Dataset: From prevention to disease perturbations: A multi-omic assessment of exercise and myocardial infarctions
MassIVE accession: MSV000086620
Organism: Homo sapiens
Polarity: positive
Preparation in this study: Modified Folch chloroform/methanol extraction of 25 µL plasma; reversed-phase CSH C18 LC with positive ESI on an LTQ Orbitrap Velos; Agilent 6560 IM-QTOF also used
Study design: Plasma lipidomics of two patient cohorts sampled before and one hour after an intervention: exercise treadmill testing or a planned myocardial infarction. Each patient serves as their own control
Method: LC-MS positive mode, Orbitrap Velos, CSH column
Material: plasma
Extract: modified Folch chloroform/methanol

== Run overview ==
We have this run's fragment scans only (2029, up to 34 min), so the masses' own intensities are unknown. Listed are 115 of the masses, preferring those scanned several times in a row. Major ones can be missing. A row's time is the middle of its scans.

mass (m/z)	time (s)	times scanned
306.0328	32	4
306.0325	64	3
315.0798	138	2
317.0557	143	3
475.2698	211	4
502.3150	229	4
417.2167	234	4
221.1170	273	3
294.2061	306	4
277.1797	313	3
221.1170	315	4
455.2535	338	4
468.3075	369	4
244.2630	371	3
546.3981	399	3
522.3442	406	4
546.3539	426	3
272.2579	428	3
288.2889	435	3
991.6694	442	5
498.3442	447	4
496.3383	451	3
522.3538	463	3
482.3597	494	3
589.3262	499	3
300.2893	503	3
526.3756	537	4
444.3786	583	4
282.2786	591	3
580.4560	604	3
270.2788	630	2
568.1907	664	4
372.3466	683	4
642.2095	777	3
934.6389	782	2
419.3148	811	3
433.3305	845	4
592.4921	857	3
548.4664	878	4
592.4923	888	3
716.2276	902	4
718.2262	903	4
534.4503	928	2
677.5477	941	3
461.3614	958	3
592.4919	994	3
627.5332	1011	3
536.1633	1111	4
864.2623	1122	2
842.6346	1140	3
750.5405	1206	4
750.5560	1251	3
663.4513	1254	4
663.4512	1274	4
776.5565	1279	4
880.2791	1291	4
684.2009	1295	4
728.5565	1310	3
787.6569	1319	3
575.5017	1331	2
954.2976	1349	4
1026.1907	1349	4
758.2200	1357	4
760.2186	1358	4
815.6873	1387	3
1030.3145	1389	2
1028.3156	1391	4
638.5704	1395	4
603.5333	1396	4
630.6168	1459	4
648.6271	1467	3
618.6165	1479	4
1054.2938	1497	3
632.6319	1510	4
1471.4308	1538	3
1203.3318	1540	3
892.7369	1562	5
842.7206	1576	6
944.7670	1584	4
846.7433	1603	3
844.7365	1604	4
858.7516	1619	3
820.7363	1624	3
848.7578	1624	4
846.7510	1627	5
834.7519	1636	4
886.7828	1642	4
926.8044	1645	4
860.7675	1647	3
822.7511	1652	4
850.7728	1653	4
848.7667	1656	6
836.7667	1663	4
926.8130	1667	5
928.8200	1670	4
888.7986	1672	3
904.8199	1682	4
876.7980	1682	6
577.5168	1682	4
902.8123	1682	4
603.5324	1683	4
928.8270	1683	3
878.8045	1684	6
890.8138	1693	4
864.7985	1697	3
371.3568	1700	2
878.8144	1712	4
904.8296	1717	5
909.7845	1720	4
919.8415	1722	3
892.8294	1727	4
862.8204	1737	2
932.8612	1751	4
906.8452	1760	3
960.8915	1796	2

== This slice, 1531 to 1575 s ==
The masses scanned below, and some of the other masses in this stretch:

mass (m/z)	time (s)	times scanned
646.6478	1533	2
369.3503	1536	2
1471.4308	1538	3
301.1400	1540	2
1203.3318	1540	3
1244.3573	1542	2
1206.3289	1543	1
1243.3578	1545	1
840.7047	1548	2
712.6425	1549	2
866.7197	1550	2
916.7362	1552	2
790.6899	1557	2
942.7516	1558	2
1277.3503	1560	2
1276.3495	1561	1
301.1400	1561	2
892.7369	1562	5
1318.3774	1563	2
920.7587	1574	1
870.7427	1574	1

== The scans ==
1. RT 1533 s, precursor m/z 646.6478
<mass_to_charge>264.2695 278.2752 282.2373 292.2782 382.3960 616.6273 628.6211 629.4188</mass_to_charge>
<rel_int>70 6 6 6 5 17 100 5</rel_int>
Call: The fragments point to ceramide: Cer 18:1;O2/25:0, C43H85NO3, [M+H-H2O]+. Double-bond positions are not determined.

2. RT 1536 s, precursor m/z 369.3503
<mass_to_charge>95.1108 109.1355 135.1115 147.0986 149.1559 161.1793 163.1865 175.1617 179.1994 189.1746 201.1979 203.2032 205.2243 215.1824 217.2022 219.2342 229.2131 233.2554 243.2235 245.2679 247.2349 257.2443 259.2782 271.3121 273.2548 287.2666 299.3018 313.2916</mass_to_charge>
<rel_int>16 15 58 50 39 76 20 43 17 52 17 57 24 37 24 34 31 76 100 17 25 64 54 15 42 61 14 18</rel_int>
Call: Best ion formula, uncertain: C27H45+. A better scan would help confirm this. Much of the strong signal is not assigned to this ion.

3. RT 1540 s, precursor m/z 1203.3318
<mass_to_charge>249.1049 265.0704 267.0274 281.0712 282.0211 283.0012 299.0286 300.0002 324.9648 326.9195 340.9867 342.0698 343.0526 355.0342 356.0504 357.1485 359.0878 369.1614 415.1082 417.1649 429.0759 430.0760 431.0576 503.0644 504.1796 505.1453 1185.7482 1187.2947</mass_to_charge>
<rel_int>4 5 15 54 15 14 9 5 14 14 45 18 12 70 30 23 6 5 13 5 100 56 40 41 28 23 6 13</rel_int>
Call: Likely siloxane background ion. A better scan would help confirm this.

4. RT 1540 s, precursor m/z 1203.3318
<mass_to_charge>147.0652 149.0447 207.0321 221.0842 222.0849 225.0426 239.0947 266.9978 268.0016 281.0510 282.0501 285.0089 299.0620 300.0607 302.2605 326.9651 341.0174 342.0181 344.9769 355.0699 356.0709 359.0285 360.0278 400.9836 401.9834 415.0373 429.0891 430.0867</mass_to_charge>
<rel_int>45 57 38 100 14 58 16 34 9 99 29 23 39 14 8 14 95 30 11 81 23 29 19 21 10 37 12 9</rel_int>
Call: By mass alone: 149.0447 C5H9O5+, 147.0652 C6H11O4+.

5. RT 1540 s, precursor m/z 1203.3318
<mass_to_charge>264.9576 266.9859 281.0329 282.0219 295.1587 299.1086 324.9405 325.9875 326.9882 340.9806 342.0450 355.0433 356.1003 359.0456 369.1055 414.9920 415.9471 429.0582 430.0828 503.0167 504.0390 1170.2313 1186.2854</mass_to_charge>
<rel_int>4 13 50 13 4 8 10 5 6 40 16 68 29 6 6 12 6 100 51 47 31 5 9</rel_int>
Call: Likely siloxane background ion. A better scan would help confirm this.

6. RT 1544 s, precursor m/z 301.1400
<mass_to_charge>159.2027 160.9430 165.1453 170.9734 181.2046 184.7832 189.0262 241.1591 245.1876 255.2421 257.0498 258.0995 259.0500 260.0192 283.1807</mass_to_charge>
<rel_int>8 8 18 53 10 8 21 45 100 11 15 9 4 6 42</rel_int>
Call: Best ion formula, uncertain: C16H22NaO4+. A better scan would help confirm this.

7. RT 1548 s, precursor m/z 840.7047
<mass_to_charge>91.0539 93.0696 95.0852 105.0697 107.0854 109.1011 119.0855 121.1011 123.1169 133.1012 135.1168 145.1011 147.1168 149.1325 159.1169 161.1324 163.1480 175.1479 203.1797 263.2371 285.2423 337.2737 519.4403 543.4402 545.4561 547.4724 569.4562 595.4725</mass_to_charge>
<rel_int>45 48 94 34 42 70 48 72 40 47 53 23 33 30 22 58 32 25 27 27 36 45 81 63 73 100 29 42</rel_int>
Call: Level 3: TG 50:6 | C53H90O6 | [M+NH4]+.
Annotated peaks:
- 595.4725 C39H63O4+
- 569.4562 C37H61O4+
- 547.4724 C35H63O4+
- 545.4561 C35H61O4+
- 543.4402 C35H59O4+
- 519.4403 C33H59O4+
- 337.2737 C21H37O3+
- 285.2423 C17H33O3+
- 263.2371 C18H31O+
- 203.1797 C15H23+
- 175.1479 C13H19+
- 163.1480 C12H19+
- 161.1324 C12H17+
- 159.1169 C12H15+
- 149.1325 C11H17+
- 147.1168 C11H15+
- 145.1011 C11H13+
- 135.1168 C10H15+
- 133.1012 C10H13+
- 123.1169 C9H15+
- 121.1011 C9H13+
- 119.0855 C9H11+
- 109.1011 C8H13+
- 107.0854 C8H11+
- 105.0697 C8H9+
- 95.0852 C7H11+
- 93.0696 C7H9+
- 91.0539 C7H7+

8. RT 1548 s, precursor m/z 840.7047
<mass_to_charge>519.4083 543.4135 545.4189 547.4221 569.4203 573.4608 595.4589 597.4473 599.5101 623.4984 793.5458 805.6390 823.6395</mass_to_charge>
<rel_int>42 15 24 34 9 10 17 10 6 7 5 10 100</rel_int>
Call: Best ion formula, uncertain: C53H94NO6+.

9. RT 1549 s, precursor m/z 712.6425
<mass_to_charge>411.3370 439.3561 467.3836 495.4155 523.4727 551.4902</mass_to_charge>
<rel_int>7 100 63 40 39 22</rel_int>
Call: Best ion formula, uncertain: C43H86NO6+. Much of the strong signal is not assigned to this ion.

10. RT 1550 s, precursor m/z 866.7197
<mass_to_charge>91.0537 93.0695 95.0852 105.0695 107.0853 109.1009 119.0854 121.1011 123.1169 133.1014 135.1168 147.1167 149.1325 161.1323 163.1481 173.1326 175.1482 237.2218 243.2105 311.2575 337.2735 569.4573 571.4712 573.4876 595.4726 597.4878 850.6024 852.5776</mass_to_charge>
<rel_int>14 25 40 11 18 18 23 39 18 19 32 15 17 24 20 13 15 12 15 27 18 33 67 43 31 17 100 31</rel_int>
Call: triacylglycerol; TG 52:7; C55H92O6; [M+NH4]+. Sum composition; the individual chains are not resolved.
Annotated peaks:
- 597.4878 C39H65O4+
- 595.4726 C39H63O4+
- 573.4876 C37H65O4+
- 571.4712 C37H63O4+
- 569.4573 C37H61O4+
- 337.2735 C21H37O3+
- 311.2575 C19H35O3+
- 243.2105 C18H27+
- 237.2218 C16H29O+
- 175.1482 C13H19+
- 173.1326 C13H17+
- 163.1481 C12H19+
- 161.1323 C12H17+
- 149.1325 C11H17+
- 147.1167 C11H15+
- 135.1168 C10H15+
- 133.1014 C10H13+
- 123.1169 C9H15+
- 121.1011 C9H13+
- 119.0854 C9H11+
- 109.1009 C8H13+
- 107.0853 C8H11+
- 105.0695 C8H9+
- 95.0852 C7H11+
- 93.0695 C7H9+
- 91.0537 C7H7+

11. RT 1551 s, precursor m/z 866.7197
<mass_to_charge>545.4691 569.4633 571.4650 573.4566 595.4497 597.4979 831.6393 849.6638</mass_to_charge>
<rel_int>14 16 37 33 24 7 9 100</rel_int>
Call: Best ion formula, uncertain: C55H96NO6+. Much of the strong signal is not assigned to this ion.

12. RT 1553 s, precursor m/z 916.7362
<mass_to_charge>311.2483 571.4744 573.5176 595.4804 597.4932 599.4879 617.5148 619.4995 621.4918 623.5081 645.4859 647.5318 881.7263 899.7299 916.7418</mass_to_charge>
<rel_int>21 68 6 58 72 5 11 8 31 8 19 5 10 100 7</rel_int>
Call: Ion formula C59H98NO6+; adduct and structure open.

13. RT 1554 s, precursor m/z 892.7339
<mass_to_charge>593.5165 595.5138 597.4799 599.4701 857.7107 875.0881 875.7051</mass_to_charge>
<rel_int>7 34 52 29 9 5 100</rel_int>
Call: Ion formula C57H98NO6+; adduct and structure open. A better scan would help confirm this.

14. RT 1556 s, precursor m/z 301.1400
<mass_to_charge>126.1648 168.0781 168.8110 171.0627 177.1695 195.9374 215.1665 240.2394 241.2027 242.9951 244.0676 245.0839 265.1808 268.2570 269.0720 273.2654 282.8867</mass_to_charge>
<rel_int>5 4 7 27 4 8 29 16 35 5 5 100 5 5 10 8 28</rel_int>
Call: Best ion formula, uncertain: C16H22NaO4+. A better scan would help confirm this.

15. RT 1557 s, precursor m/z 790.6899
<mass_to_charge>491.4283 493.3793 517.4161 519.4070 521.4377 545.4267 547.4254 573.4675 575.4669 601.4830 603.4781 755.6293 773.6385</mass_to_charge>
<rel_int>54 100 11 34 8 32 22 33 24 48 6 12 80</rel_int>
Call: Best ion formula, uncertain: C49H92NO6+.

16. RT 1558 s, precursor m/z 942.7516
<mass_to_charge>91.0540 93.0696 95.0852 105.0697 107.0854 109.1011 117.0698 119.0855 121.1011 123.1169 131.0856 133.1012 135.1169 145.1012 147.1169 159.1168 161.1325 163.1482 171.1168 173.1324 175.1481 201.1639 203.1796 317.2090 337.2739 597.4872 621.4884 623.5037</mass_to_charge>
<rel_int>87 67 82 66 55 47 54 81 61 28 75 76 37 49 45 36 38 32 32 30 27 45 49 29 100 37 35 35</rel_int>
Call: Lipid: TG 58:11 (C61H96O6, [M+NH4]+).
Annotated peaks:
- 623.5037 C41H67O4+
- 621.4884 C41H65O4+
- 597.4872 C39H65O4+
- 337.2739 C21H37O3+
- 203.1796 C15H23+
- 201.1639 C15H21+
- 175.1481 C13H19+
- 173.1324 C13H17+
- 171.1168 C13H15+
- 163.1482 C12H19+
- 161.1325 C12H17+
- 159.1168 C12H15+
- 147.1169 C11H15+
- 145.1012 C11H13+
- 135.1169 C10H15+
- 133.1012 C10H13+
- 131.0856 C10H11+
- 123.1169 C9H15+
- 121.1011 C9H13+
- 119.0855 C9H11+
- 117.0698 C9H9+
- 109.1011 C8H13+
- 107.0854 C8H11+
- 105.0697 C8H9+
- 95.0852 C7H11+
- 93.0696 C7H9+
- 91.0540 C7H7+

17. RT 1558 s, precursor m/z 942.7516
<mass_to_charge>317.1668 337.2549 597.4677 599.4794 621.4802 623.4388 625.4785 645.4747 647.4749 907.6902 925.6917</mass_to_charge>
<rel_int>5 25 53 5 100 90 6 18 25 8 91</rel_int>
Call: Best ion formula, uncertain: C61H100NO6+. A better scan would help confirm this.

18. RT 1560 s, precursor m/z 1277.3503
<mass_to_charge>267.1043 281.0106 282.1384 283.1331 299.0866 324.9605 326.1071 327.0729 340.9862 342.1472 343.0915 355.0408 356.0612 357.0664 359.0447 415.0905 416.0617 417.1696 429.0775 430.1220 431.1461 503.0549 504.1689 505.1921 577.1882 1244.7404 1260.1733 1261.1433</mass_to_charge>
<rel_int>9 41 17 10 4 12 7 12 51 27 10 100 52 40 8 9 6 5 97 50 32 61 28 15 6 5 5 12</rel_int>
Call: Likely siloxane background ion. A better scan would help confirm this.

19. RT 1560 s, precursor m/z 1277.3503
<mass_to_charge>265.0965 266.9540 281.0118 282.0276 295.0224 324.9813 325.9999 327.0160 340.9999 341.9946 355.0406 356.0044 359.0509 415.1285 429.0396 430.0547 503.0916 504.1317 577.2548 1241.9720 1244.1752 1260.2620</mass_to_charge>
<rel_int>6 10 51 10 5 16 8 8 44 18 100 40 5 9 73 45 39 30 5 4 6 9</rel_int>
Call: Likely siloxane background ion. A better scan would help confirm this.

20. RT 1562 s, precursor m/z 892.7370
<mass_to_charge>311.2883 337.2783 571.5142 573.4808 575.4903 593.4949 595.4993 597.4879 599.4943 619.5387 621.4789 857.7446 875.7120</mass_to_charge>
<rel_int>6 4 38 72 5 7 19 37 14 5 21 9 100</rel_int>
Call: Best ion formula, uncertain: C57H98NO6+. A better scan would help confirm this.
Annotated peaks:
- 875.7120 C57H95O6+ (NH3 lost)
- 597.4879 C39H65O4+

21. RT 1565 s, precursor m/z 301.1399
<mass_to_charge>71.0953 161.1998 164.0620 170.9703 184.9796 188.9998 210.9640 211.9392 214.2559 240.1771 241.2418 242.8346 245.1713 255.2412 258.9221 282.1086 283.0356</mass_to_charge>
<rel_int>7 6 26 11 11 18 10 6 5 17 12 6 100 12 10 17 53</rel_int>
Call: Best ion formula, uncertain: C16H22NaO4+. A better scan would help confirm this.

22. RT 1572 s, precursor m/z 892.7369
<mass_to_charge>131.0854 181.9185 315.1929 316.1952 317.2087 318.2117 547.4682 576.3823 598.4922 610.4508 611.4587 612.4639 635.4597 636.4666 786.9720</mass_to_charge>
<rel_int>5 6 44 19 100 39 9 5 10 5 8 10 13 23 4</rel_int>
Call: Best ion formula, uncertain: C57H98NO6+. A better scan would help confirm this.

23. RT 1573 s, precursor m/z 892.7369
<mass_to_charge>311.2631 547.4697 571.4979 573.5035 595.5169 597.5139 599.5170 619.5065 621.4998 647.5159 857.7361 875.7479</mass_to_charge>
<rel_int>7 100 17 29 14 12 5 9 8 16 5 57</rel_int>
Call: Likely formula C57H94O6 ([M+NH4]+, ion C57H98NO6+).
Annotated peaks:
- 619.5065 C42H67O3+
- 599.5170 C43H67O+
- 573.5035 C41H65O+
- 547.4697 C35H63O4+

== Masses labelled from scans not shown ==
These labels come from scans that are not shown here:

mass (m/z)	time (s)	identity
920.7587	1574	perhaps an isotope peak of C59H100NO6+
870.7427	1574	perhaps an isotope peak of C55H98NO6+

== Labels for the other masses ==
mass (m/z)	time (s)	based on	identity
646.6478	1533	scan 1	Cer 18:1;O2/25:0, C43H85NO3 [M+H-H2O]+
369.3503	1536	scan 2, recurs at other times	tentatively C27H45+ (the spectrum may be mixed) (perhaps background, or a peak's tail)
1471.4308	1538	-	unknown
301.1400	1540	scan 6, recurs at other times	tentatively C16H22NaO4+ (perhaps background, or a peak's tail)
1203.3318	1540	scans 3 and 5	probably a siloxane background ion
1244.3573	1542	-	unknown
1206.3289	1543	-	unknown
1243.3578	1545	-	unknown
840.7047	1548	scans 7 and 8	TG 50:6, C53H90O6 [M+NH4]+
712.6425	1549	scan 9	tentatively C43H86NO6+ (the spectrum may be mixed)
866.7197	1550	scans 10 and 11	TG 52:7, C55H92O6 [M+NH4]+
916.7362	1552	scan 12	probably C59H98NO6+
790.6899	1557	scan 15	tentatively C49H92NO6+
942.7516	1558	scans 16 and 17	TG 58:11, C61H96O6 [M+NH4]+
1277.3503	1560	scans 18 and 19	probably a siloxane background ion
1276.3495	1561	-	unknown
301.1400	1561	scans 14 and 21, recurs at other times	tentatively C16H22NaO4+ (perhaps background, or a peak's tail)
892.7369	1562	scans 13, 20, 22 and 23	probably C57H94O6 [M+NH4]+
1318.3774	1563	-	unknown